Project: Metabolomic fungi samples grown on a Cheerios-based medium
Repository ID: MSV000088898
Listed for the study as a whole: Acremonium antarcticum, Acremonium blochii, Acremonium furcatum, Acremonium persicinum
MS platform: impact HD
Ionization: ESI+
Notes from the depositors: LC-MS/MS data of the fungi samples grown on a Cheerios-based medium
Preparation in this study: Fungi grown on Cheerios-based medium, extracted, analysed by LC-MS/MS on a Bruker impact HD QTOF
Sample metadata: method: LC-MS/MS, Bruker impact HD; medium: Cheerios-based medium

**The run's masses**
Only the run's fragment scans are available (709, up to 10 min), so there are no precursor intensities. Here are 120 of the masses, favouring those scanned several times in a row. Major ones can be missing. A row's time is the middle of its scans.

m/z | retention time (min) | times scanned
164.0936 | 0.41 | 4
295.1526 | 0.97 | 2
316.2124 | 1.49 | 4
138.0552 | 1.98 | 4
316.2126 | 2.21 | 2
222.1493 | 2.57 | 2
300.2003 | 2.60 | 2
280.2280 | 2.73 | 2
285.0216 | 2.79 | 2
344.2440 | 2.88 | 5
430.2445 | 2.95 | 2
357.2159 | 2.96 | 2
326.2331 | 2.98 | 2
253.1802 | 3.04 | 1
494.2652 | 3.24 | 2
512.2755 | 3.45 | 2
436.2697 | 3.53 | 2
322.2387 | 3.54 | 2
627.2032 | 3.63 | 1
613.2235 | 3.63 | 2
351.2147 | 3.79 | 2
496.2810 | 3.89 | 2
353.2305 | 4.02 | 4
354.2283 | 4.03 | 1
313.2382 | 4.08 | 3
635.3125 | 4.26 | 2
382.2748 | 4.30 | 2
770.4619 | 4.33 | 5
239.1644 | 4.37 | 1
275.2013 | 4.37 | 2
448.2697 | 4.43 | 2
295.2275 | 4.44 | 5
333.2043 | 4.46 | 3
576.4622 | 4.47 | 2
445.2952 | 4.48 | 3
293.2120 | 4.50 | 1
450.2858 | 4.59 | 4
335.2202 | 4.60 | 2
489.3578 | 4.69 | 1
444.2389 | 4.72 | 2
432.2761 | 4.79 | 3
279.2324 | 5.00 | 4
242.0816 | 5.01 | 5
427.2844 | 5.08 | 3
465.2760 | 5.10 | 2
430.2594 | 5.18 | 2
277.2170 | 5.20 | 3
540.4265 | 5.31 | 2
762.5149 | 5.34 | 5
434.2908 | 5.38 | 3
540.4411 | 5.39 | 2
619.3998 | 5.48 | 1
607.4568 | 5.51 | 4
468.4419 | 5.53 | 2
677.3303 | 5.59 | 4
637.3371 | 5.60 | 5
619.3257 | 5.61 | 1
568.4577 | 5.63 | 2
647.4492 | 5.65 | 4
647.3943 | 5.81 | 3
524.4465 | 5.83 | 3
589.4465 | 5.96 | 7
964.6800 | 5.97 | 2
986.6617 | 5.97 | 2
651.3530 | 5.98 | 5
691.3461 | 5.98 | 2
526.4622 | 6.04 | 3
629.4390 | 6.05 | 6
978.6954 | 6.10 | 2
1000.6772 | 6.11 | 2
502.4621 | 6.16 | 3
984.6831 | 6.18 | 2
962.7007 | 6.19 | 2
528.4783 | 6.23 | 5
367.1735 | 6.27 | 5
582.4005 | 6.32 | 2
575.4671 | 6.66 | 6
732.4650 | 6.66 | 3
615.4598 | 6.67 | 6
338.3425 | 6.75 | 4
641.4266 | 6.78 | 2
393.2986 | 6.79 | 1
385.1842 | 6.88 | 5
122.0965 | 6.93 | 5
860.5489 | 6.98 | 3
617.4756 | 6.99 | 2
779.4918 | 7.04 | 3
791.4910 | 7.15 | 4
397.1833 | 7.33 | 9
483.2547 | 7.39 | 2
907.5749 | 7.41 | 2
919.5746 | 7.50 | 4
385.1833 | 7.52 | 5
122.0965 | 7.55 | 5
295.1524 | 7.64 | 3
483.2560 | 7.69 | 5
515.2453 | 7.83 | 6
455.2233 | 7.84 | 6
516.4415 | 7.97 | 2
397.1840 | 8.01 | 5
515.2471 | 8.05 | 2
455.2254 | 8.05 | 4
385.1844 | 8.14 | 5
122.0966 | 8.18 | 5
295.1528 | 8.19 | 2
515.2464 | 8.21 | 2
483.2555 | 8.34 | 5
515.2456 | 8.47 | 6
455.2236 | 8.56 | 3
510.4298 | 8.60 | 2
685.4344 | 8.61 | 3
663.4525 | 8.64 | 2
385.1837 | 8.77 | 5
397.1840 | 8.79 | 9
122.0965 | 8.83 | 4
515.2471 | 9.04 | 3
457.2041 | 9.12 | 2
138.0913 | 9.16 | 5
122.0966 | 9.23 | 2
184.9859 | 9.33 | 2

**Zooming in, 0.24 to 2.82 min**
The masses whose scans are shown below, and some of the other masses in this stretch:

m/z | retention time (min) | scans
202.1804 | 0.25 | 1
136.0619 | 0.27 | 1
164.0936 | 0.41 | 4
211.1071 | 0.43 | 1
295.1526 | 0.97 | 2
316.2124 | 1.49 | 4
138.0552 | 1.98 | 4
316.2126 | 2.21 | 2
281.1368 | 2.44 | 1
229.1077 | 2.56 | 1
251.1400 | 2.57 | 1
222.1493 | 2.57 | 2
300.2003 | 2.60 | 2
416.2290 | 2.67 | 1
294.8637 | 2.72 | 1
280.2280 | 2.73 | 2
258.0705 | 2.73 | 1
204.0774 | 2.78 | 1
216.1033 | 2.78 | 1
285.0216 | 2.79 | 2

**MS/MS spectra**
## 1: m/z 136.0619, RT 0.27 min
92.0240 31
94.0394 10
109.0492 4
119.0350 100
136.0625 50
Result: Ion formula C5H6N5+; adduct and structure open. Likely class: Imidazopyrimidines.
Annotated peaks:
- 92.0240: C4H2N3+ loss of CH4N2
- 94.0394: C4H4N3+ loss of CH2N2
- 119.0350: C5H3N4+ loss of NH3
- 136.0625: C5H6N5+ (precursor)

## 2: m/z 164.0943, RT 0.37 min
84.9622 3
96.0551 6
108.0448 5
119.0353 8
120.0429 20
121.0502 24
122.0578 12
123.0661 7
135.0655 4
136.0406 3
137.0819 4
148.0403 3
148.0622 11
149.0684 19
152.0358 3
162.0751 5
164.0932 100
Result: Tentatively 6-dimethylaminopurine, CN(C)c1ncnc2nc[nH]c12 (C7H9N5, [M+H]+). A better scan would help confirm this.
Annotated peaks:
- 96.0551: C4H6N3+ loss of C3H4N2
- 119.0353: C5H3N4+ loss of C2H7N
- 120.0429: C5H4N4+•
- 121.0502: C5H5N4+ loss of C2H5N
- 137.0819: C6H9N4+ loss of HCN
- 148.0622: C6H6N5+ loss of CH4
- 164.0932: C7H10N5+ (precursor)
Structure candidates for C7H9N5 [M+H]+, most likely first:
- 6-dimethylaminopurine, CN(C)c1ncnc2nc[nH]c12: 0.59
- something else: 0.41

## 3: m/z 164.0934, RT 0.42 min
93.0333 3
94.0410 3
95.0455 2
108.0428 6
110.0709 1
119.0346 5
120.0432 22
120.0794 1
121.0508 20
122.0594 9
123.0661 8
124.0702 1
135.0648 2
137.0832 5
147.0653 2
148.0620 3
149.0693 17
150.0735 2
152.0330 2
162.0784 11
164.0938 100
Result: Level 3: C7H9N5 | [M+H]+ | 6-dimethylaminopurine or isomer | CN(C)c1ncnc2nc[nH]c12. Belongs to Organoheterocyclic compounds > Imidazopyrimidines.
Annotated peaks:
- 94.0410: C4H4N3+ loss of C3H6N2
- 108.0428: C4H4N4+•
- 119.0346: C5H3N4+ loss of C2H7N
- 120.0432: C5H4N4+•
- 121.0508: C5H5N4+ loss of C2H5N
- 122.0594: C5H6N4+•
- 137.0832: C6H9N4+ loss of HCN
- 148.0620: C6H6N5+ loss of CH4
- 149.0693: C6H7N5+•
- 164.0938: C7H10N5+ (precursor)

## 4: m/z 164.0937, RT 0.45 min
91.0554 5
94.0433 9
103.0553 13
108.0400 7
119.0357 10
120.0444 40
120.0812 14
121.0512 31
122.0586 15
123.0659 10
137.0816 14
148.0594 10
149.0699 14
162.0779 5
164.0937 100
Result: Ion formula C7H10N5+; adduct and structure open. A better scan would help confirm this.

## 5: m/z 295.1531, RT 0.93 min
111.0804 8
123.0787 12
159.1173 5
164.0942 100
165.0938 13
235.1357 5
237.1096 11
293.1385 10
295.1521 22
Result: Likely Puromycin aminonucleoside, CN(C)c1ncnc2c1ncn2C1OC(CO)C(N)C1O (C12H18N6O3, [M+H]+).
Annotated peaks:
- 111.0804: C7H11O+
- 164.0942: C7H10N5+ (*n1cnc2c(N(C)C)ncnc21)
- 237.1096: C9H13N6O2+ loss of C3H6O
- 295.1521: C12H19N6O3+ (precursor)
Structure candidates for C12H18N6O3 [M+H]+, most likely first:
- Puromycin aminonucleoside, CN(C)c1ncnc2c1ncn2C1OC(CO)C(N)C1O: 0.81
- CN(C)c1ncnc2c1ncn2C1OC(CO)C(O)C1N: 0.05
- something else: 0.14

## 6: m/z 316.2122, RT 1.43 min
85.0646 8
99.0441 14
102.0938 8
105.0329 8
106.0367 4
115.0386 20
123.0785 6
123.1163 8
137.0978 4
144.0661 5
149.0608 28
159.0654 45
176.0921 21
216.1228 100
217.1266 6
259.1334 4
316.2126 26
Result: Tentatively COC(=O)CCC(=O)OCCN1C(C)(C)CC(O)CC1(C)C (C16H29NO5, [M+H]+).
Annotated peaks:
- 85.0646: C5H9O+
- 99.0441: C5H7O2+
- 105.0329: C7H5O+
- 115.0386: C5H7O3+
- 123.1163: C9H15+
- 144.0661: C6H10NO3+
- 149.0608: C9H9O2+
- 159.0654: C7H11O4+
- 176.0921: C7H14NO4+
- 216.1228: C10H18NO4+
- 316.2126: C16H30NO5+ (precursor)
Structure candidates for C16H29NO5 [M+H]+, most likely first:
- COC(=O)CCC(=O)OCCN1C(C)(C)CC(O)CC1(C)C: 0.53
- C=C(CC(=O)OC)OOCCN1C(C)(C)CC(O)CC1(C)C: 0.06
- COC(=O)CCC(=O)OCCN1C(C)(C)CCC(O)C1(C)C: 0.03
- something else: 0.38

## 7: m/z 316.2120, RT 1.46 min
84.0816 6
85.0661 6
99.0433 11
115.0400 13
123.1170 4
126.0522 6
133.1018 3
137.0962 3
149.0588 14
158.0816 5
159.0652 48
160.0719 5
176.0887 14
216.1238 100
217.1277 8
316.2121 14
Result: Tentatively COC(=O)CCC(=O)OCCN1C(C)(C)CC(O)CC1(C)C (C16H29NO5, [M+H]+).
Annotated peaks:
- 84.0816: C5H10N+
- 99.0433: C5H7O2+
- 115.0400: C5H7O3+
- 123.1170: C9H15+
- 158.0816: C7H12NO3+
- 159.0652: C7H11O4+
- 216.1238: C10H18NO4+
- 316.2121: C16H30NO5+ (precursor)
Structure candidates for C16H29NO5 [M+H]+, most likely first:
- COC(=O)CCC(=O)OCCN1C(C)(C)CC(O)CC1(C)C: 0.53
- C=C(CC(=O)OC)OOCCN1C(C)(C)CC(O)CC1(C)C: 0.06
- COC(=O)CCC(=O)OCCN1C(C)(C)CCC(O)C1(C)C: 0.03
- something else: 0.38

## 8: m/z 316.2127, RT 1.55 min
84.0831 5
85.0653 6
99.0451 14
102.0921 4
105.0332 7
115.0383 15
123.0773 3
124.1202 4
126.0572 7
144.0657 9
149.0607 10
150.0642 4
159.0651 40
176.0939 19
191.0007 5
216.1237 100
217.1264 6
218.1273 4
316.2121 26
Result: Tentatively COC(=O)CCC(=O)OCCN1C(C)(C)CC(O)CC1(C)C (C16H29NO5, [M+H]+). Likely class: Fatty Acyls. A better scan would help confirm this.
Annotated peaks:
- 85.0653: C5H9O+
- 99.0451: C5H7O2+
- 102.0921: C5H12NO+
- 105.0332: C7H5O+
- 115.0383: C5H7O3+
- 144.0657: C6H10NO3+
- 149.0607: C9H9O2+
- 159.0651: C7H11O4+
- 216.1237: C10H18NO4+
- 316.2121: C16H30NO5+ (precursor)
Structure candidates for C16H29NO5 [M+H]+, most likely first:
- COC(=O)CCC(=O)OCCN1C(C)(C)CC(O)CC1(C)C: 0.67
- C=C(CC(=O)OC)OOCCN1C(C)(C)CC(O)CC1(C)C: 0.03
- something else: 0.30

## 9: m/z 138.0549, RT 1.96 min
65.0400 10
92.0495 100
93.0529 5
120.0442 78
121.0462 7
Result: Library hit: 2-Aminobenzoic acid; C7H7NO2; [M+H]+; Nc1ccccc1C(=O)O. The spectrum does not separate it from 2-Pyridylacetic acid (O=C(O)Cc1ccccn1). Compound class: Benzene and substituted derivatives.
Annotated peaks:
- 92.0495: C6H6N+ loss of CH2O2
- 120.0442: C7H6NO+ loss of H2O

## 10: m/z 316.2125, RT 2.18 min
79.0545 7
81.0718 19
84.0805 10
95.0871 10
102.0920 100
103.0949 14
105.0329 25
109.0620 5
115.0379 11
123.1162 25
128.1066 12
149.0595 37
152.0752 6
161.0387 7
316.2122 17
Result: Likely formula C16H29NO5 ([M+H]+, ion C16H30NO5+). Likely class: Fatty Acyls.
Annotated peaks:
- 79.0545: C6H7+
- 84.0805: C5H10N+
- 102.0920: C5H12NO+
- 105.0329: C7H5O+
- 123.1162: C9H15+
- 128.1066: C7H14NO+
- 149.0595: C9H9O2+
- 316.2122: C16H30NO5+ (precursor)
Structure candidates for C16H29NO5 [M+H]+, most likely first:
- COC(=O)CCC(=O)OCCN1C(C)(C)CC(O)CC1(C)C: 0.21
- COC(=O)CCC(=O)OC1CC(C)(C)N(CCO)C(C)(C)C1 (in silico): 0.06
- something else: 0.73

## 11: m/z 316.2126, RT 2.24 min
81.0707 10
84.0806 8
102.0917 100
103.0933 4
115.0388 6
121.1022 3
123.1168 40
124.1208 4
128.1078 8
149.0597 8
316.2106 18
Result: Likely formula C16H29NO5 ([M+H]+, ion C16H30NO5+). Likely class: Fatty Acyls.
Annotated peaks:
- 81.0707: C6H9+
- 84.0806: C5H10N+
- 102.0917: C5H12NO+
- 115.0388: C5H7O3+
- 123.1168: C9H15+
- 128.1078: C7H14NO+
- 149.0597: C9H9O2+
- 316.2106: C16H30NO5+ (precursor)
Structure candidates for C16H29NO5 [M+H]+, most likely first:
- COC(=O)CCC(=O)OCCN1C(C)(C)CC(O)CC1(C)C: 0.11
- CC1(C)CC(OC(=O)CCCC(=O)O)CC(C)(C)N1CCO (in silico): 0.03
- COC(=O)CCC(=O)OC1CC(C)(C)N(CCO)C(C)(C)C1 (in silico): 0.03
- something else: 0.83

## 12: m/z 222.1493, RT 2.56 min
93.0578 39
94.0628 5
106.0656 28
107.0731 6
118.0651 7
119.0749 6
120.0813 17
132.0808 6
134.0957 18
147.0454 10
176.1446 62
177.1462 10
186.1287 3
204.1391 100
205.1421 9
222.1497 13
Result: Ion formula C13H20NO2+; adduct and structure open.
Annotated peaks:
- 93.0578: C6H7N+•
- 106.0656: C7H8N+
- 118.0651: C8H8N+
- 120.0813: C8H10N+
- 132.0808: C9H10N+ loss of C4H10O2
- 134.0957: C9H12N+ loss of C4H8O2
- 176.1446: C12H18N+ loss of CH2O2
- 204.1391: C13H18NO+ loss of H2O
- 222.1497: C13H20NO2+ (precursor)

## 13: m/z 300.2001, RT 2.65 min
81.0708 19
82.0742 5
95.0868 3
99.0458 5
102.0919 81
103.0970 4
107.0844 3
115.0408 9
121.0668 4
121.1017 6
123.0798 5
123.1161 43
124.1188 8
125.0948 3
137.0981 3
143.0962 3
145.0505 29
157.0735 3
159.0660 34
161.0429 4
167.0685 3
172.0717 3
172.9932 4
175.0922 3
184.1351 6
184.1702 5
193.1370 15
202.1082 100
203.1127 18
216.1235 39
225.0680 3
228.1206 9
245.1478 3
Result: Likely magnesium adduct ion: MgC12H31NO4Na+.

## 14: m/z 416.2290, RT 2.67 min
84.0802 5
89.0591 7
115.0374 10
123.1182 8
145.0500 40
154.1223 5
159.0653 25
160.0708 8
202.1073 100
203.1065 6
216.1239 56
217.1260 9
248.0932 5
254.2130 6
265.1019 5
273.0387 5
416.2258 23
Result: Likely formula C20H33NO8 ([M+H]+, ion C20H34NO8+).
Annotated peaks:
- 84.0802: C5H10N+
- 89.0591: C4H9O2+
- 145.0500: C6H9O4+
- 154.1223: C9H16NO+
- 159.0653: C7H11O4+
- 202.1073: C9H16NO4+
- 203.1065: C13H15O2+
- 216.1239: C10H18NO4+
- 254.2130: C15H28NO2+
- 416.2258: C20H34NO8+ (precursor)
Structure candidates for C20H33NO8 [M+H]+, most likely first:
- COC(=O)CCC(=O)OC1CC(C)(C)N(CCOC(=O)CCC(=O)O)C(C)(C)C1 (in silico): 0.21
- something else: 0.79

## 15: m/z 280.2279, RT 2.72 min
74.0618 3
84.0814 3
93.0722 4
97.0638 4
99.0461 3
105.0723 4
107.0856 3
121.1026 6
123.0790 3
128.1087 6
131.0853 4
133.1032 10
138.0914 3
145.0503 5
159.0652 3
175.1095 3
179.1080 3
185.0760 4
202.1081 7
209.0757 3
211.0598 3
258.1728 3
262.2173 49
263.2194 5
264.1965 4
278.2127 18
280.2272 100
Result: Likely formula C17H29NO2 ([M+H]+, ion C17H30NO2+).

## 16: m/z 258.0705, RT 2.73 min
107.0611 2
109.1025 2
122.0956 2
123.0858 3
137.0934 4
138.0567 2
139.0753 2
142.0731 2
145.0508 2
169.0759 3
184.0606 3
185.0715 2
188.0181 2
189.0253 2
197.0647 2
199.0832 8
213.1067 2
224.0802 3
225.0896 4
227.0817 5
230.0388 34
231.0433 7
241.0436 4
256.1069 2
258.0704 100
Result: Mass differences fit NH3 to 241.0436, C2H4 to 230.0388. Formula candidates: C13H12N3OS+ 0.82. The first would be C13H11N3OS as [M+H]+. Assuming C13H12N3OS+: assigned ions: 241.0436 C13H9N2OS+, 230.0388 C11H8N3OS+, 185.0715 C11H9N2O+, 169.0759 C11H9N2+, 107.0611 C6H7N2+.

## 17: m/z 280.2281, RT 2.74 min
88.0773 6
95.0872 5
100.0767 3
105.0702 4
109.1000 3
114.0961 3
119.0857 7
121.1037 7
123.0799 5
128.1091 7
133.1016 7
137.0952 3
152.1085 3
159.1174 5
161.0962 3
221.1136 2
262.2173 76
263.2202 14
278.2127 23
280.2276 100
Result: Ion formula C17H30NO2+; adduct and structure open.
Annotated peaks:
- 105.0702: C8H9+
- 119.0857: C9H11+
- 133.1016: C10H13+
- 262.2173: C17H28NO+ loss of H2O
- 280.2276: C17H30NO2+ (precursor)

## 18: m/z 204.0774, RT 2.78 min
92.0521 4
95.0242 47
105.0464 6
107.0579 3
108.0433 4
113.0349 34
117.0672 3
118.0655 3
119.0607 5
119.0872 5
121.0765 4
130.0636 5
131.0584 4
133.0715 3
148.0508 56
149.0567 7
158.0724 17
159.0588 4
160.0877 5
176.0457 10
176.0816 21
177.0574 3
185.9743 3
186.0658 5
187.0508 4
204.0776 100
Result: Ion formula C10H10N3O2+; adduct and structure open.
Annotated peaks:
- 95.0242: C4H3N2O+
- 113.0349: C4H5N2O2+ loss of C6H5N
- 118.0655: C8H8N+ loss of C2H2N2O2
- 119.0607: C7H7N2+ loss of C3H3NO2
- 121.0765: C7H9N2+ loss of C3HNO2
- 148.0508: C7H6N3O+ loss of C3H4O
- 158.0724: C9H8N3+ loss of CH2O2
- 160.0877: C9H10N3+ loss of CO2
- 176.0457: C8H6N3O2+ loss of C2H4
- 176.0816: C9H10N3O+ loss of CO
- 186.0658: C10H8N3O+ loss of H2O
- 187.0508: C10H7N2O2+ loss of NH3
- 204.0776: C10H10N3O2+ (precursor)

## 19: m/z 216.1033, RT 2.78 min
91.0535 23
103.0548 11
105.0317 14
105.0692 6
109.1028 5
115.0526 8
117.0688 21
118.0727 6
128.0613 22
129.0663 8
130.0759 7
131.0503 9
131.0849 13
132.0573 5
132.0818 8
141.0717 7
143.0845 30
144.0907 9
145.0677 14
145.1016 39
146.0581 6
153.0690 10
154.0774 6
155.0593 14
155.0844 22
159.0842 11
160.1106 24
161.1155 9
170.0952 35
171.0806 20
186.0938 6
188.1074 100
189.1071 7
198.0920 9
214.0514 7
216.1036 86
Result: Tentative composition C13H14NO2+. Another ion of the same compound would help confirm this.
Annotated peaks:
- 91.0535: C7H7+
- 103.0548: C8H7+
- 105.0692: C8H9+
- 128.0613: C10H8+•
- 131.0503: C9H7O+ loss of C4H7NO
- 131.0849: C10H11+ loss of C3H3NO2
- 132.0818: C9H10N+ loss of C4H4O2
- 145.1016: C11H13+ loss of C2HNO2
- 171.0806: C12H11O+ loss of CH3NO
- 188.1074: C12H14NO+ loss of CO
- 198.0920: C13H12NO+ loss of H2O
- 216.1036: C13H14NO2+ (precursor)

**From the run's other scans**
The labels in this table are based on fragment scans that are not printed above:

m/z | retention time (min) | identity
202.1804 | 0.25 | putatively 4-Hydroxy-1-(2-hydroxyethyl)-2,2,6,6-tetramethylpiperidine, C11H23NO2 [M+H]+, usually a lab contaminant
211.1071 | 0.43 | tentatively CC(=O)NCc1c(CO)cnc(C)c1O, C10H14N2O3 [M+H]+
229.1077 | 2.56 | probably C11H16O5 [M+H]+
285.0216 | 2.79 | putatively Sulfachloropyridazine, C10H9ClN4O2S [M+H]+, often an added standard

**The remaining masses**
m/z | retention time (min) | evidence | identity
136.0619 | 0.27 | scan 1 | C5H6N5+
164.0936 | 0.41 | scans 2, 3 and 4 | tentatively 6-dimethylaminopurine, C7H9N5 [M+H]+
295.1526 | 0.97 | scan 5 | likely Puromycin aminonucleoside, C12H18N6O3 [M+H]+
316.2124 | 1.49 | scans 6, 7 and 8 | tentatively COC(=O)CCC(=O)OCCN1C(C)(C)CC(O)CC1(C)C, C16H29NO5 [M+H]+, usually a lab contaminant
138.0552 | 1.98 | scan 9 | putatively 2-Aminobenzoic acid or an isomer, C7H7NO2 [M+H]+
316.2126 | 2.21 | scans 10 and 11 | probably C16H29NO5 [M+H]+
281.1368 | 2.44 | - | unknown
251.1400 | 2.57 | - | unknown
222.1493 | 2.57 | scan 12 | C13H20NO2+
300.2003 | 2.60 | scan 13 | probably a magnesium adduct ion
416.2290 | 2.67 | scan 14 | probably C20H33NO8 [M+H]+
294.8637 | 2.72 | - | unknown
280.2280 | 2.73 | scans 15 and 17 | probably C17H29NO2 [M+H]+
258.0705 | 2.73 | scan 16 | unknown
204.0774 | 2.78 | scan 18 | C10H10N3O2+
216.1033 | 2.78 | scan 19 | tentatively C13H14NO2+